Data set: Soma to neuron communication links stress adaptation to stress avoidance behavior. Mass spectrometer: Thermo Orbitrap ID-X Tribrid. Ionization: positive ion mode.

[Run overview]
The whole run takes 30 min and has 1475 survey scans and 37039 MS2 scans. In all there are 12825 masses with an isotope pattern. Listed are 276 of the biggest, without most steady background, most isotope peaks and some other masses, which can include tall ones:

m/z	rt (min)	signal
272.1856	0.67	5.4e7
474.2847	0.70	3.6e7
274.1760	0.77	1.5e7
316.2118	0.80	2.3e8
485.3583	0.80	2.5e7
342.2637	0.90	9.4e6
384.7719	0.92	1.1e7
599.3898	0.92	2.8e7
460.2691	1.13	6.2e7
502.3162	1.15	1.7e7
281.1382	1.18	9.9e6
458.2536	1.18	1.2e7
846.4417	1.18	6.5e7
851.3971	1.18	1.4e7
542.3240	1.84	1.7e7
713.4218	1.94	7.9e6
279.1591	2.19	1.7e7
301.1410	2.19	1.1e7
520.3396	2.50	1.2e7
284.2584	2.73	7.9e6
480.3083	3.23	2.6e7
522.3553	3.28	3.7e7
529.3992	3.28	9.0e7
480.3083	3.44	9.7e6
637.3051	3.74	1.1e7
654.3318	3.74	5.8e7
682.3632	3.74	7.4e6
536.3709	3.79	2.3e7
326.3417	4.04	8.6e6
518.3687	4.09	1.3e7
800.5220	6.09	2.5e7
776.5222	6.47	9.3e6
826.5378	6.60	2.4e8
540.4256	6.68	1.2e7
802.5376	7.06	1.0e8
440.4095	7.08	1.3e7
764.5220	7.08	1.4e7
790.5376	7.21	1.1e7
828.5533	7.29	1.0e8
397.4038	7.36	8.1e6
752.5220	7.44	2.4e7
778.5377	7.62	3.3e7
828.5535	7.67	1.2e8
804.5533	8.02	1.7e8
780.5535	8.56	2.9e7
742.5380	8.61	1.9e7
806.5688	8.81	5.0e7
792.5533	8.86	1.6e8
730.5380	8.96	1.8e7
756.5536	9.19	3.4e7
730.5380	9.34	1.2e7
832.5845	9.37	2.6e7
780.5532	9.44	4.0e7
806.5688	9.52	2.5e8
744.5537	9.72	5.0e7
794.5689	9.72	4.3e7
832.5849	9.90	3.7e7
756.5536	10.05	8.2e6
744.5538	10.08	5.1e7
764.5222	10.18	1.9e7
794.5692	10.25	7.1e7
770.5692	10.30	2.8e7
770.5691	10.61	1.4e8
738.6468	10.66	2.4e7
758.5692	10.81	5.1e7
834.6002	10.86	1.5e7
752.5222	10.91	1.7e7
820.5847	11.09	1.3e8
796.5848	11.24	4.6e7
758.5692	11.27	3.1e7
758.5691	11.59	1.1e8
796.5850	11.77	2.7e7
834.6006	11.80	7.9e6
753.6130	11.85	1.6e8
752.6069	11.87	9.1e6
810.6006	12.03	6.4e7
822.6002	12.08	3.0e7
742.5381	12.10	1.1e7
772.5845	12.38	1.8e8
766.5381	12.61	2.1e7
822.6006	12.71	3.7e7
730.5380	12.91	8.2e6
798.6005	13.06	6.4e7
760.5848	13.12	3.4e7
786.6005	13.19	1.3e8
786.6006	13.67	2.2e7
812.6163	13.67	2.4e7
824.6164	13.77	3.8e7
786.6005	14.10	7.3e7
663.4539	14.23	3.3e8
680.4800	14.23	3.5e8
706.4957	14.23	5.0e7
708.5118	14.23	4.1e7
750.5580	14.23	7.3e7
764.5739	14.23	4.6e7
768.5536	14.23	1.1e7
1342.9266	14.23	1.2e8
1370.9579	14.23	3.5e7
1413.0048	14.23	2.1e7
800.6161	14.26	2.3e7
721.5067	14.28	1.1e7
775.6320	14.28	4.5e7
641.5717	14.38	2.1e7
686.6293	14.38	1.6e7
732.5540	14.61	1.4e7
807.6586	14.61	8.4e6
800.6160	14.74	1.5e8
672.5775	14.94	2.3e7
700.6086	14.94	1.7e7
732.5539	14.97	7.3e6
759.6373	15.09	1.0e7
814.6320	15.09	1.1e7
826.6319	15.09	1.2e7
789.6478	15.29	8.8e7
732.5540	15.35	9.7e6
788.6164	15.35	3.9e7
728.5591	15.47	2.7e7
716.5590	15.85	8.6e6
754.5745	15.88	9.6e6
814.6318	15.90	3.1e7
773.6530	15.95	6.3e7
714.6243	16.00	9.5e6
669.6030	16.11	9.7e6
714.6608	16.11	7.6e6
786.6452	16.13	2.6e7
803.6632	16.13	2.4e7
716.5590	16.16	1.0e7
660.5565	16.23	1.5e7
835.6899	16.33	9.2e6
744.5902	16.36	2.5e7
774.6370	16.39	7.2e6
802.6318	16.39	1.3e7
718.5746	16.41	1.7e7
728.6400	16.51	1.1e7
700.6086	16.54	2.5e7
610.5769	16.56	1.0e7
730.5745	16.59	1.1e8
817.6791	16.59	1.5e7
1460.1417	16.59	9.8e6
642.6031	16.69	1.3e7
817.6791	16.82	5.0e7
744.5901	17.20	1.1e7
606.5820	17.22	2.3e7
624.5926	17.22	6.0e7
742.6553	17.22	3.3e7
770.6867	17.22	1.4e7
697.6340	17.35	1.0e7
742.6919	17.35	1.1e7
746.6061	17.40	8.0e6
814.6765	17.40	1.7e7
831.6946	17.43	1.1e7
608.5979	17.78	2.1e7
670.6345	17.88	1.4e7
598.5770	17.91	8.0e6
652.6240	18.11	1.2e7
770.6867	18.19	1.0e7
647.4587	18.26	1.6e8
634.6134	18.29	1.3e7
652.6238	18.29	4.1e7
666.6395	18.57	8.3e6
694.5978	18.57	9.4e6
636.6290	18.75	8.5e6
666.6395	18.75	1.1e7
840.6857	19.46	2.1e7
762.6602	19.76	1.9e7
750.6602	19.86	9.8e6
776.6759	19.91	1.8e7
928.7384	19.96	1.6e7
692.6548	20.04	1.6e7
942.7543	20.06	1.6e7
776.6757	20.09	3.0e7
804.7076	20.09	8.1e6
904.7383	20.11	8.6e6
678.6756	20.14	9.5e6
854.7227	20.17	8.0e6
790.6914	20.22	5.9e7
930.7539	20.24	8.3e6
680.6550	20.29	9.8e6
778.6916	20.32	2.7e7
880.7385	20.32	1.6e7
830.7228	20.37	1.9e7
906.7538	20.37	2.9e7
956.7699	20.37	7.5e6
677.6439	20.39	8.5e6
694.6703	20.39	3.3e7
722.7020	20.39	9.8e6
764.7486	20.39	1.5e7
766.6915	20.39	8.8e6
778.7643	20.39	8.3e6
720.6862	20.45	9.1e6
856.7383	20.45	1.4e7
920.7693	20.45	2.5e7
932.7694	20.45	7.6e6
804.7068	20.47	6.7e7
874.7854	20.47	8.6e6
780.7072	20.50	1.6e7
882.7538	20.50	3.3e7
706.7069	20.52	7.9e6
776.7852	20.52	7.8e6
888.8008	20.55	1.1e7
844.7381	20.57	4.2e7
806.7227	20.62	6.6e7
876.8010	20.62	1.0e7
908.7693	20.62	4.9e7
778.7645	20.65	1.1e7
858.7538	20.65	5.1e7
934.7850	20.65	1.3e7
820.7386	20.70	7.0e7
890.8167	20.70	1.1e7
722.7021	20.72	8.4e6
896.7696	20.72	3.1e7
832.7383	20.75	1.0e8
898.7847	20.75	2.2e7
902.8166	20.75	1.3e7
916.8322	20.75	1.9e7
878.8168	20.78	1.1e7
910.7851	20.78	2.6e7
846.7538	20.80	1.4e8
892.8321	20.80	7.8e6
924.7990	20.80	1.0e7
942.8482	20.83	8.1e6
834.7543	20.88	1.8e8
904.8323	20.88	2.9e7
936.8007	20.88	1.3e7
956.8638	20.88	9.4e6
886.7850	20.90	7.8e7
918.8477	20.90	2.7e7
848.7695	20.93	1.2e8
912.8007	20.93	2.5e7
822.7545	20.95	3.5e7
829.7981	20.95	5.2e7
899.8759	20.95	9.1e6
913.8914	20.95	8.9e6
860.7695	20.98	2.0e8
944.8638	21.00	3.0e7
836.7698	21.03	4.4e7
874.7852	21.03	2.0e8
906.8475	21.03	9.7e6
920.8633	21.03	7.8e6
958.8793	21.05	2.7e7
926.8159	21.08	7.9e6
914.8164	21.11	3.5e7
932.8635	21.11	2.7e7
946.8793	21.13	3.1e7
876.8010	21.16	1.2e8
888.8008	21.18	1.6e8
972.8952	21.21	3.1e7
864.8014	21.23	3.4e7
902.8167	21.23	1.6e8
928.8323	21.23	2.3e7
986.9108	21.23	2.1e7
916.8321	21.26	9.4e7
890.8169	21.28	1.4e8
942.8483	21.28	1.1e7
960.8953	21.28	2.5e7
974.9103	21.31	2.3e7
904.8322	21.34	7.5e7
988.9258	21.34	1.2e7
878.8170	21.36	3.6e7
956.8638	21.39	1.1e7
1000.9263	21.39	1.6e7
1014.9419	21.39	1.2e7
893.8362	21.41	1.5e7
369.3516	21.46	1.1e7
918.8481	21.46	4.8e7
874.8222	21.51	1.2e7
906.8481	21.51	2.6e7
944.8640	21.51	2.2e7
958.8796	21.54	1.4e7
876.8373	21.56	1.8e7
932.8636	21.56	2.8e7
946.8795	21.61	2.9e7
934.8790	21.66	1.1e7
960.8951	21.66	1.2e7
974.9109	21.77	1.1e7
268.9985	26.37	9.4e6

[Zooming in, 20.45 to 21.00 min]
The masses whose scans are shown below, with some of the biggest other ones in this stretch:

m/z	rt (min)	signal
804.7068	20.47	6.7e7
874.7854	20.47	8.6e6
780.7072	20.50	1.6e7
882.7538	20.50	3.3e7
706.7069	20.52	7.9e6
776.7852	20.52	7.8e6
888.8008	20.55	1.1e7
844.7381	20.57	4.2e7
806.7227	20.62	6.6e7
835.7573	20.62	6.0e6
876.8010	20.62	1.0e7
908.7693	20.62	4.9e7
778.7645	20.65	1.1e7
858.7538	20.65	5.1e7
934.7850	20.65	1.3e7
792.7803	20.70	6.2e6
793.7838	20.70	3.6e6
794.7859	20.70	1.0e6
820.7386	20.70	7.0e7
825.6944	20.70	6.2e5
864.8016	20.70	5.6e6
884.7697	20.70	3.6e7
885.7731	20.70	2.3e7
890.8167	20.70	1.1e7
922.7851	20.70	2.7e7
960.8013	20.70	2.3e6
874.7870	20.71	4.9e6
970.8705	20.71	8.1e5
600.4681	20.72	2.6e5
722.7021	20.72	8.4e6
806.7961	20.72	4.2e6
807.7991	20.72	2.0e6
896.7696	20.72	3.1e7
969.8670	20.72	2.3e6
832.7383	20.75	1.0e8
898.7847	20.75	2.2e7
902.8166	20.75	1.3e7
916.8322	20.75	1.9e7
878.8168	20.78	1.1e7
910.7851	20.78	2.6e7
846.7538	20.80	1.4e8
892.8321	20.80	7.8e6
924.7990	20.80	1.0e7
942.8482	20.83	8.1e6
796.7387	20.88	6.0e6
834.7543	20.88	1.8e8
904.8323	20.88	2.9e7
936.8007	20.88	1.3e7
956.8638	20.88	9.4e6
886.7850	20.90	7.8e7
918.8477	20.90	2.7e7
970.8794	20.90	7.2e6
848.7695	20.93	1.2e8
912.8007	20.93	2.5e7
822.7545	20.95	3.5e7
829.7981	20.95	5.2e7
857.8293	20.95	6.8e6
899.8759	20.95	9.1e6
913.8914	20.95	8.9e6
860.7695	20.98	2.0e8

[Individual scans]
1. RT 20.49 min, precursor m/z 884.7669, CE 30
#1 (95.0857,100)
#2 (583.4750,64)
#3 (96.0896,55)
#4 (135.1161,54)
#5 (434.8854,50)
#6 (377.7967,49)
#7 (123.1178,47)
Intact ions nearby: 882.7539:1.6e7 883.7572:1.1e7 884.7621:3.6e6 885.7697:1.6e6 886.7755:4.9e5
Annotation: Tentative composition C56H102NO6+. This scan alone may not settle the call.

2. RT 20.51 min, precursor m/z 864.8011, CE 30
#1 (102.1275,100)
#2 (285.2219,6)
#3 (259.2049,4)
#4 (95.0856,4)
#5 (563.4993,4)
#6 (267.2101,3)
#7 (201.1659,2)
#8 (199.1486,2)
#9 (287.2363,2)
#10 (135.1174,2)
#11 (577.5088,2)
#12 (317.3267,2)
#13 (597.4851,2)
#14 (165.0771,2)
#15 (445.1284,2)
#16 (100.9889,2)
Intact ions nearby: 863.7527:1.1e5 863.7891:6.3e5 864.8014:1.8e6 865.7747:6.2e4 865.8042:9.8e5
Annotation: Tentative composition C54H106NO6+.
Annotated peaks:
259.2049 = C18H27O+

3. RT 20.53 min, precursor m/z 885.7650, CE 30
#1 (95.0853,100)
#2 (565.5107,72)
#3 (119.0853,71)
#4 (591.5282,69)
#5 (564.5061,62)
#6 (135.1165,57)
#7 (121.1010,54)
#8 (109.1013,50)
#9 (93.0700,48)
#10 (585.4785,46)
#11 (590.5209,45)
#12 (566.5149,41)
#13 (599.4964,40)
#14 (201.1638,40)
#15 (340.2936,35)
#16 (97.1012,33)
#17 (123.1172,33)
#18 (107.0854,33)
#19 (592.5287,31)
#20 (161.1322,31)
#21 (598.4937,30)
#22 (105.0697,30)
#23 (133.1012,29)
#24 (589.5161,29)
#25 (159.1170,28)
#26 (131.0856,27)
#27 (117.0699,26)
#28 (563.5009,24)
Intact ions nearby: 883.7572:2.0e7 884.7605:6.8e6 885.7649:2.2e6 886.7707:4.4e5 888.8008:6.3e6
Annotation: Ion formula C55H101N2O6+; adduct and structure open. This ion alone may not settle the call.
Annotated peaks:
598.4937 = C39H66O4+•
591.5282 = C33H71N2O6+
566.5149 = C35H68NO4+
563.5009 = C36H67O4+
201.1638 = C15H21+
161.1322 = C12H17+
159.1170 = C12H15+
135.1165 = C10H15+
133.1012 = C10H13+
131.0856 = C10H11+
123.1172 = C9H15+
121.1010 = C9H13+
119.0853 = C9H11+
117.0699 = C9H9+
109.1013 = C8H13+
107.0854 = C8H11+
105.0697 = C8H9+
97.1012 = C7H13+
95.0853 = C7H11+
93.0700 = C7H9+

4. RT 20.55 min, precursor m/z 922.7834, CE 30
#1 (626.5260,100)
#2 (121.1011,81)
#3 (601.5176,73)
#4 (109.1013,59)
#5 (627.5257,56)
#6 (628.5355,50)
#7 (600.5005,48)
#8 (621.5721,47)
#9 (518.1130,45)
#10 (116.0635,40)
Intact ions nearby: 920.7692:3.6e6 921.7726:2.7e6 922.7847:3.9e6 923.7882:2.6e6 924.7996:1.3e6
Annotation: Ion C59H104NO6+, likely [M+NH4]+ of C59H100O6; structure open. This scan alone may not settle the call.
Annotated peaks:
626.5260 = C41H70O4+•
601.5176 = C39H69O4+
121.1011 = C9H13+
109.1013 = C8H13+

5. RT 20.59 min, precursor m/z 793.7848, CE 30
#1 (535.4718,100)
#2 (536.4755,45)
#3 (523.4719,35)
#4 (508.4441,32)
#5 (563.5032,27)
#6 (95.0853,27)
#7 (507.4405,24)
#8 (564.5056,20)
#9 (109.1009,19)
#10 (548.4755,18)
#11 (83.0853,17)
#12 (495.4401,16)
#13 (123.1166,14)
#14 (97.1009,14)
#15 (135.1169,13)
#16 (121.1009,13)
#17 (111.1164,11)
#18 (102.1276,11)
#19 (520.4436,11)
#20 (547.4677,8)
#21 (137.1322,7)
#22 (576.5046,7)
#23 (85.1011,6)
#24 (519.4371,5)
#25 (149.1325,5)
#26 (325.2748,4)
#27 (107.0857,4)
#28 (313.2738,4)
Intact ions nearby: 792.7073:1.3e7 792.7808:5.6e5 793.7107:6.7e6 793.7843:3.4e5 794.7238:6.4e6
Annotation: Low-mass fragments fit 137.1322 C10H17+, 135.1169 C10H15+, 123.1166 C9H15+, 121.1009 C9H13+, 111.1164 C8H15+, 109.1009 C8H13+, 102.1276 C6H16N+, 97.1009 C7H13+, 95.0853 C7H11+, 85.1011 C6H13+, 83.0853 C6H11+. The spectrum may be mixed.

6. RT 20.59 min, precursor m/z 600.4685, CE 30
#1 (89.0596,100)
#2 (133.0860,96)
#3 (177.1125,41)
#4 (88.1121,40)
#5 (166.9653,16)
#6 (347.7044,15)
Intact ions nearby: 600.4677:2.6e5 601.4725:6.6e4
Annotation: Ion formula C30H66NO10+; adduct and structure open.
Annotated peaks:
177.1125 = C8H17O4+
133.0860 = C6H13O3+
89.0596 = C4H9O2+

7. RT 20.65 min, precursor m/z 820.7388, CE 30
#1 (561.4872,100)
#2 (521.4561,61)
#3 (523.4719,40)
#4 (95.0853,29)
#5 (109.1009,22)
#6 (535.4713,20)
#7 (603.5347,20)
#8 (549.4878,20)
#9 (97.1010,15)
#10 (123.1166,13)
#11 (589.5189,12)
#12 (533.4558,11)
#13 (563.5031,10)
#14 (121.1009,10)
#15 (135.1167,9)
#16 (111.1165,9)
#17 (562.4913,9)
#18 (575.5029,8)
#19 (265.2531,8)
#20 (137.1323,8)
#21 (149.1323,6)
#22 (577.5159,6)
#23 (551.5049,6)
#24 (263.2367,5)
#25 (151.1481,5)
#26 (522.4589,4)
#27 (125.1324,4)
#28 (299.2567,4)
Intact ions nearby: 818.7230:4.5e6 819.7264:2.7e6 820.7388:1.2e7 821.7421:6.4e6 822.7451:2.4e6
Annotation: triacylglycerol; TG 48:2; C51H94O6; [M+NH4]+. Sum composition; the individual chains are not resolved.
Annotated peaks:
603.5347 = C39H71O4+
589.5189 = C38H69O4+
575.5029 = C37H67O4+
563.5031 = C36H67O4+
561.4872 = C36H65O4+
549.4878 = C35H65O4+
535.4713 = C34H63O4+
533.4558 = C34H61O4+
523.4719 = C33H63O4+
521.4561 = C33H61O4+
265.2531 = C18H33O+
263.2367 = C18H31O+
151.1481 = C11H19+
149.1323 = C11H17+
137.1323 = C10H17+
135.1167 = C10H15+
125.1324 = C9H17+
123.1166 = C9H15+
121.1009 = C9H13+
111.1165 = C8H15+
109.1009 = C8H13+
97.1010 = C7H13+
95.0853 = C7H11+

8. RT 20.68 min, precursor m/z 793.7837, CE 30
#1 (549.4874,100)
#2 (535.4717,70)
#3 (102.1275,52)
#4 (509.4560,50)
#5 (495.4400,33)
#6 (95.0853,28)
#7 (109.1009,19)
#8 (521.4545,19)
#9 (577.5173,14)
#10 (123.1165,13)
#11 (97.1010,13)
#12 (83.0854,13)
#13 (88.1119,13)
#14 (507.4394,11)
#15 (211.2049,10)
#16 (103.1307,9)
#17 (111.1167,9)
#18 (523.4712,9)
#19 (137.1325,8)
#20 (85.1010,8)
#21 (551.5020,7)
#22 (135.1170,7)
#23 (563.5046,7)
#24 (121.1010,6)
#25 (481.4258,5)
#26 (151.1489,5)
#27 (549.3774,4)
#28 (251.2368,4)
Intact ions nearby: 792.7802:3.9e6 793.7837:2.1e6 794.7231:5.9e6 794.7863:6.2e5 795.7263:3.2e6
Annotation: Tentative composition C51H102NO4+. What was isolated is the M+1 isotope of that ion.

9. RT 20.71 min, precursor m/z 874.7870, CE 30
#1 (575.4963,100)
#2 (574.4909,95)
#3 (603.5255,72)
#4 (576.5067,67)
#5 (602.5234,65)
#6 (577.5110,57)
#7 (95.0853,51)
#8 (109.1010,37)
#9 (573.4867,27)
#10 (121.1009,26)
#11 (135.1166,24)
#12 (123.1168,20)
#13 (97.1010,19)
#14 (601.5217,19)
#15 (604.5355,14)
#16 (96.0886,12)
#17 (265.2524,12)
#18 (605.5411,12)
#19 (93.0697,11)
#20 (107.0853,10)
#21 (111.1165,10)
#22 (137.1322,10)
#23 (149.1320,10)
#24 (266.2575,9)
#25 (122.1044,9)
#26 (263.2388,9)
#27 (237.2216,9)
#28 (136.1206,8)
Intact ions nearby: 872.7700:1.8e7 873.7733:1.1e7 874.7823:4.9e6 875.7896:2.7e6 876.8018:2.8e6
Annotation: Ion formula C55H104NO6+; adduct and structure open.

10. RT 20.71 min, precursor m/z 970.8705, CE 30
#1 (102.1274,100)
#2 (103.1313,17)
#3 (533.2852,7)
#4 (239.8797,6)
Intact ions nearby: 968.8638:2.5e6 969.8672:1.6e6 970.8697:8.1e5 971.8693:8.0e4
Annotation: Tentative composition C62H114NO6+. What was isolated is the M+2 isotope of that ion.

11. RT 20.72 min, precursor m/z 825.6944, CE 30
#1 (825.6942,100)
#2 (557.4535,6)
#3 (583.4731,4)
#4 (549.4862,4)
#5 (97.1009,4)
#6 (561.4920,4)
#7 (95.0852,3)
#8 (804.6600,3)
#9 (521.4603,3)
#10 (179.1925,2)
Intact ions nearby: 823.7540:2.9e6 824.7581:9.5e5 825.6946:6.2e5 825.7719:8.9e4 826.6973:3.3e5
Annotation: Comes out with scan 7, and the two masses fit one molecule, C51H94O6, as [M+NH4]+ there and [M+Na]+ here. So this ion is probably C51H94NaO6+.
Annotated peaks:
825.6942 = C51H94NaO6+ (precursor)
557.4535 = C34H62NaO4+
549.4862 = C35H65O4+
97.1009 = C7H13+
95.0852 = C7H11+

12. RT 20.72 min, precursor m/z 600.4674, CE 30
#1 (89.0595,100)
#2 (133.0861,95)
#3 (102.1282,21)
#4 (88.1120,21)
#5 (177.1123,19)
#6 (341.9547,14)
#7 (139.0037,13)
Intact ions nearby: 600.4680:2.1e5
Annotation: Ion formula C30H66NO10+; adduct and structure open.
Annotated peaks:
177.1123 = C8H17O4+
133.0861 = C6H13O3+
89.0595 = C4H9O2+

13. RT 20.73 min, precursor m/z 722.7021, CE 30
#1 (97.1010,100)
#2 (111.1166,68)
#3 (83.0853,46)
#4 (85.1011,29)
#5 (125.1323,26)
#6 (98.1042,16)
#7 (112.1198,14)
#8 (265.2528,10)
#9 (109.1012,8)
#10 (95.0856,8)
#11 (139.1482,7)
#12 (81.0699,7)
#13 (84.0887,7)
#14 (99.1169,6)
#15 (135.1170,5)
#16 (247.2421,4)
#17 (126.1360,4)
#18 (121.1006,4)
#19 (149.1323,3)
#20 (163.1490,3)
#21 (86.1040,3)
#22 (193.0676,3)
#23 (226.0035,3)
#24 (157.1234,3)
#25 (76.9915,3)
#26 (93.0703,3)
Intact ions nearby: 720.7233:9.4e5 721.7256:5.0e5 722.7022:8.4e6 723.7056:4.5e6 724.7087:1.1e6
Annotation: Tentative composition C46H92NO4+.
Annotated peaks:
265.2528 = C18H33O+
247.2421 = C18H31+
139.1482 = C10H19+
135.1170 = C10H15+
125.1323 = C9H17+
111.1166 = C8H15+
109.1012 = C8H13+
99.1169 = C7H15+
97.1010 = C7H13+
95.0856 = C7H11+
85.1011 = C6H13+
83.0853 = C6H11+
81.0699 = C6H9+

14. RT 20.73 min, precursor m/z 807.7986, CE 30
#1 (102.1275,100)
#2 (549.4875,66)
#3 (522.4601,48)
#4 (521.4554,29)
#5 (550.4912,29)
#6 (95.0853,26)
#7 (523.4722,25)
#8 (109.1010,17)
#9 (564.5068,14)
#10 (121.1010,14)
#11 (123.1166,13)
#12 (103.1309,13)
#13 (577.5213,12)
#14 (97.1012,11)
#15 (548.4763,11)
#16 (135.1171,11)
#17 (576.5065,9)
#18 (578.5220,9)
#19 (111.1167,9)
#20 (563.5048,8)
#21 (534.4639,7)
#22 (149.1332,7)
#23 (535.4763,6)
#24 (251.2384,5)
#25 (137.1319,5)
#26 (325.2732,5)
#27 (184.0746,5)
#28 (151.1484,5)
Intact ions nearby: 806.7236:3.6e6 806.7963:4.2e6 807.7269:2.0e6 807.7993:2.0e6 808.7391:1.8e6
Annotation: Low-mass fragments fit 137.1319 C10H17+, 135.1171 C10H15+, 123.1166 C9H15+, 121.1010 C9H13+, 111.1167 C8H15+, 109.1010 C8H13+, 102.1275 C6H16N+, 97.1012 C7H13+, 95.0853 C7H11+. The spectrum may be mixed.

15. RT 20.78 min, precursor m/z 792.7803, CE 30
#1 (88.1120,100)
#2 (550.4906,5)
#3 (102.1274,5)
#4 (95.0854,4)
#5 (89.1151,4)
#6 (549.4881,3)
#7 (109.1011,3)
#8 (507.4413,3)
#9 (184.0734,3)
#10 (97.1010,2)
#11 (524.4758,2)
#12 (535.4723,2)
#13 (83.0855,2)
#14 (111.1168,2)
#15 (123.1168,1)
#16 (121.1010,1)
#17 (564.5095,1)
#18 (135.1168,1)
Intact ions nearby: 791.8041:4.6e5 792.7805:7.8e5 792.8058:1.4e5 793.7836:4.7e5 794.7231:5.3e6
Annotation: Tentative composition C51H102NO4+. This scan alone may not settle the call.
Annotated peaks:
95.0854 = C7H11+

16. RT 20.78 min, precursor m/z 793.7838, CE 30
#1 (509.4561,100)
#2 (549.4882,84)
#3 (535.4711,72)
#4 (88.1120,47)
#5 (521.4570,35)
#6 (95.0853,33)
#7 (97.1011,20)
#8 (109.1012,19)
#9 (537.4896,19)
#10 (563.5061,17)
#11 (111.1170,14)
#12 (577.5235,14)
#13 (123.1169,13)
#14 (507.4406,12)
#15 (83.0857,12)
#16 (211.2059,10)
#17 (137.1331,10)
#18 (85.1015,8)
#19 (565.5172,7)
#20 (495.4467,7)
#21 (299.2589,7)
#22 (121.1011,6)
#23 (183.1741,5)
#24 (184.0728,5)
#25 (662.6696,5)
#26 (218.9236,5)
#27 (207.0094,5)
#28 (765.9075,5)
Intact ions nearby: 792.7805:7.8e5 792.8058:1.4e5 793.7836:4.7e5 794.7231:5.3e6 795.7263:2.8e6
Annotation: Tentative composition C51H102NO4+. What was isolated is the M+1 isotope of that ion.

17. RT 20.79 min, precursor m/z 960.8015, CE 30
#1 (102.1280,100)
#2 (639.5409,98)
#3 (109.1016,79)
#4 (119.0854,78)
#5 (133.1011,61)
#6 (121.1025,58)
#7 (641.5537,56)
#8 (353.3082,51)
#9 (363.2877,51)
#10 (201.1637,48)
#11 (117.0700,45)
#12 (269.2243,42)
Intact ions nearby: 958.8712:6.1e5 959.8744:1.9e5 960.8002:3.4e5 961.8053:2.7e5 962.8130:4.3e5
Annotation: Tentative composition C62H106NO6+.
Annotated peaks:
641.5537 = C45H71NO+•
363.2877 = C23H39O3+
201.1637 = C15H21+
133.1011 = C10H13+
119.0854 = C9H11+
117.0700 = C9H9+
109.1016 = C8H13+

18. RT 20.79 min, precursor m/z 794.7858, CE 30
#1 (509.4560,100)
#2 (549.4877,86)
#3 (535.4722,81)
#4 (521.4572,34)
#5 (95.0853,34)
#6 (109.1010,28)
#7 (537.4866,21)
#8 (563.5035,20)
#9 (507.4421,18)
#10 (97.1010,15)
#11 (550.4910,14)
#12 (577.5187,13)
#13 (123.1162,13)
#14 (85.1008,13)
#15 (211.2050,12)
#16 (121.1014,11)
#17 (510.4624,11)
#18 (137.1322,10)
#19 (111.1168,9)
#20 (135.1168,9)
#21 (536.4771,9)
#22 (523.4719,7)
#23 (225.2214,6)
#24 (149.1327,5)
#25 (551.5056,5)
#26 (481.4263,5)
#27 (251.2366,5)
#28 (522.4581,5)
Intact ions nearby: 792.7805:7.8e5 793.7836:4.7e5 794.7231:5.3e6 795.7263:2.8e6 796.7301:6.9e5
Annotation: Low-mass fragments fit 149.1327 C11H17+, 137.1322 C10H17+, 135.1168 C10H15+, 123.1162 C9H15+, 121.1014 C9H13+, 111.1168 C8H15+, 109.1010 C8H13+, 97.1010 C7H13+, 95.0853 C7H11+, 85.1008 C6H13+. The spectrum may be mixed.

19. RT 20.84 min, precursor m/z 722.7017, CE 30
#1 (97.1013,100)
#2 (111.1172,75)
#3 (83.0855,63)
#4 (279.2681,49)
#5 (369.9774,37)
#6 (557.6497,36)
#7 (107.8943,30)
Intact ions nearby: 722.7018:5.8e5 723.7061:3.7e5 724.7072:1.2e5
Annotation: Tentative composition C46H92NO4+. This scan alone may not settle the call.
Annotated peaks:
279.2681 = C19H35O+
111.1172 = C8H15+
97.1013 = C7H13+
83.0855 = C6H11+

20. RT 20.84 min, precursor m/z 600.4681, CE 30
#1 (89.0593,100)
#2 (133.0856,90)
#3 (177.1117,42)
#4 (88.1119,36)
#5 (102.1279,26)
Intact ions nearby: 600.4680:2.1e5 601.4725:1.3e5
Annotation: Ion formula C30H66NO10+; adduct and structure open.
Annotated peaks:
177.1117 = C8H17O4+
133.0856 = C6H13O3+
89.0593 = C4H9O2+

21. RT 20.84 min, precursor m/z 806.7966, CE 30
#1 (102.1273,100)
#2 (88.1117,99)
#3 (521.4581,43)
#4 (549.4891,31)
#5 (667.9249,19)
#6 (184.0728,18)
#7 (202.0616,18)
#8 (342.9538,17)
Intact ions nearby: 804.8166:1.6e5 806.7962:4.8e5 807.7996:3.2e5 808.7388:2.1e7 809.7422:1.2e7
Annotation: Low-mass fragments fit 102.1273 C6H16N+, 88.1117 C5H14N+.

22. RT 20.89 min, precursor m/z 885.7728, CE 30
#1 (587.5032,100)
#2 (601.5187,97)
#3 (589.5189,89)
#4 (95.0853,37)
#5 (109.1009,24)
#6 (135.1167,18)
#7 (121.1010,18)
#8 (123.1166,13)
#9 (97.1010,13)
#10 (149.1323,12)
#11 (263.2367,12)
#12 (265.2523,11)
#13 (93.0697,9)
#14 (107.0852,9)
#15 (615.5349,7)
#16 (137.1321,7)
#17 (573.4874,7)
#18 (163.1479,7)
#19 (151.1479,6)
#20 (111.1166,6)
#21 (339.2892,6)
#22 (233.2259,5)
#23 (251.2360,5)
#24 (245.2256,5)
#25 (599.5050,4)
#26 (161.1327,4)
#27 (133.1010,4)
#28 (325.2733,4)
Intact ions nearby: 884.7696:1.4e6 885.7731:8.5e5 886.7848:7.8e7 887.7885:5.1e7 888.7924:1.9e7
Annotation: Tentative composition C56H102NO6+.

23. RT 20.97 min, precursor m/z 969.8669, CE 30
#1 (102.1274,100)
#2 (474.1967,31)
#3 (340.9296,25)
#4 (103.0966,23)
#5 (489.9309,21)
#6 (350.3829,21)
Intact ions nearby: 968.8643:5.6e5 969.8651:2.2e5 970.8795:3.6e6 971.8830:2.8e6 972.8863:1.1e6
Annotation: Tentative composition C62H114NO6+. What was isolated is the M+1 isotope of that ion.

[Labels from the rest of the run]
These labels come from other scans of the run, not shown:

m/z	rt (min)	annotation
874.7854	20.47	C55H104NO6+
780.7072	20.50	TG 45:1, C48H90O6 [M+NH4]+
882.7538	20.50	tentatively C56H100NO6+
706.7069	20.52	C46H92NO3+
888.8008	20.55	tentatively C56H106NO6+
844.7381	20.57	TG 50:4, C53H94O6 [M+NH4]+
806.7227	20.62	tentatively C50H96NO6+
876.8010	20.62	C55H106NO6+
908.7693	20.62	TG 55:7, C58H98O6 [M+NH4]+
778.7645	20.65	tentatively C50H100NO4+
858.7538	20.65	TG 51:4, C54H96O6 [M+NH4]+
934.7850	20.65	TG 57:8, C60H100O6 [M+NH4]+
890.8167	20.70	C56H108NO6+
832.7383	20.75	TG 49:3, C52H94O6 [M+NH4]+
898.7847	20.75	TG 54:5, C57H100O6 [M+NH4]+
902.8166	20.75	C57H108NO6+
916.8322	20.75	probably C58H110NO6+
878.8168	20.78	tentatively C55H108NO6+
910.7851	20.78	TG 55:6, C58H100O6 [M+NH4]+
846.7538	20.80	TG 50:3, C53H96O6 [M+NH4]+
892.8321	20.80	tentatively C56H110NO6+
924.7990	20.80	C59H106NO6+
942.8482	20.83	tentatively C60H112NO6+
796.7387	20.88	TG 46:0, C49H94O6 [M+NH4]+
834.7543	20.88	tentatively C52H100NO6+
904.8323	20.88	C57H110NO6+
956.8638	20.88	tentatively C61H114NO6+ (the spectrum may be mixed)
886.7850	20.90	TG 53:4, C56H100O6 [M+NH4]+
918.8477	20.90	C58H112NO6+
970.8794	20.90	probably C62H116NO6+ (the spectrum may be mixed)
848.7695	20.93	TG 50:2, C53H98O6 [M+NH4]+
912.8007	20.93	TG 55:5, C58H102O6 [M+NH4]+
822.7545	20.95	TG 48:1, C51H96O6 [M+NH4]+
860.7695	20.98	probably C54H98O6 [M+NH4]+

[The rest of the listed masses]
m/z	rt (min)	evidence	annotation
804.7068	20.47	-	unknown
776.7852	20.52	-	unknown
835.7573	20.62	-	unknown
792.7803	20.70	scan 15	tentatively C51H102NO4+
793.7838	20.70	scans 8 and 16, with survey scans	probably an isotope peak of 792.7803
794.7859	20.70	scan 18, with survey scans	probably an isotope peak of 792.7803
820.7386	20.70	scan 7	TG 48:2, C51H94O6 [M+NH4]+
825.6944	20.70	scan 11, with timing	probably [M+Na]+ of the molecule that gives 820.7386 (TG 48:2)
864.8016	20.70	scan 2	tentatively C54H106NO6+
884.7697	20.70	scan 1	tentatively C56H102NO6+
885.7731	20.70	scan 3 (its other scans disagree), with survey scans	probably an isotope peak of 884.7697, and not the ion that its scan alone suggests
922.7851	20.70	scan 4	probably C59H100O6 [M+NH4]+
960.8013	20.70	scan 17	tentatively C62H106NO6+
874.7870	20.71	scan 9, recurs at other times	probably C55H104NO6+ (perhaps background, or a peak's tail)
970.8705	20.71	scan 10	perhaps an isotope peak of C62H114NO6+
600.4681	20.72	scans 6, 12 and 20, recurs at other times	C30H66NO10+ (perhaps background, or a peak's tail)
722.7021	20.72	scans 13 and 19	tentatively C46H92NO4+
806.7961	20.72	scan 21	unknown
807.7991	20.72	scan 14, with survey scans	probably an isotope peak of 806.7961
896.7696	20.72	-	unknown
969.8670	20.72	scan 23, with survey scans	probably an isotope peak of 968.8638
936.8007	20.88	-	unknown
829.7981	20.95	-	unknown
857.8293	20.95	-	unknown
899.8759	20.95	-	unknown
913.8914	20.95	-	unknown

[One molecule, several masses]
- At 20.70 min, 2 masses probably come from one molecule, TG 48:2 (C51H94O6): 820.7386 [M+NH4]+ and 825.6944 [M+Na]+.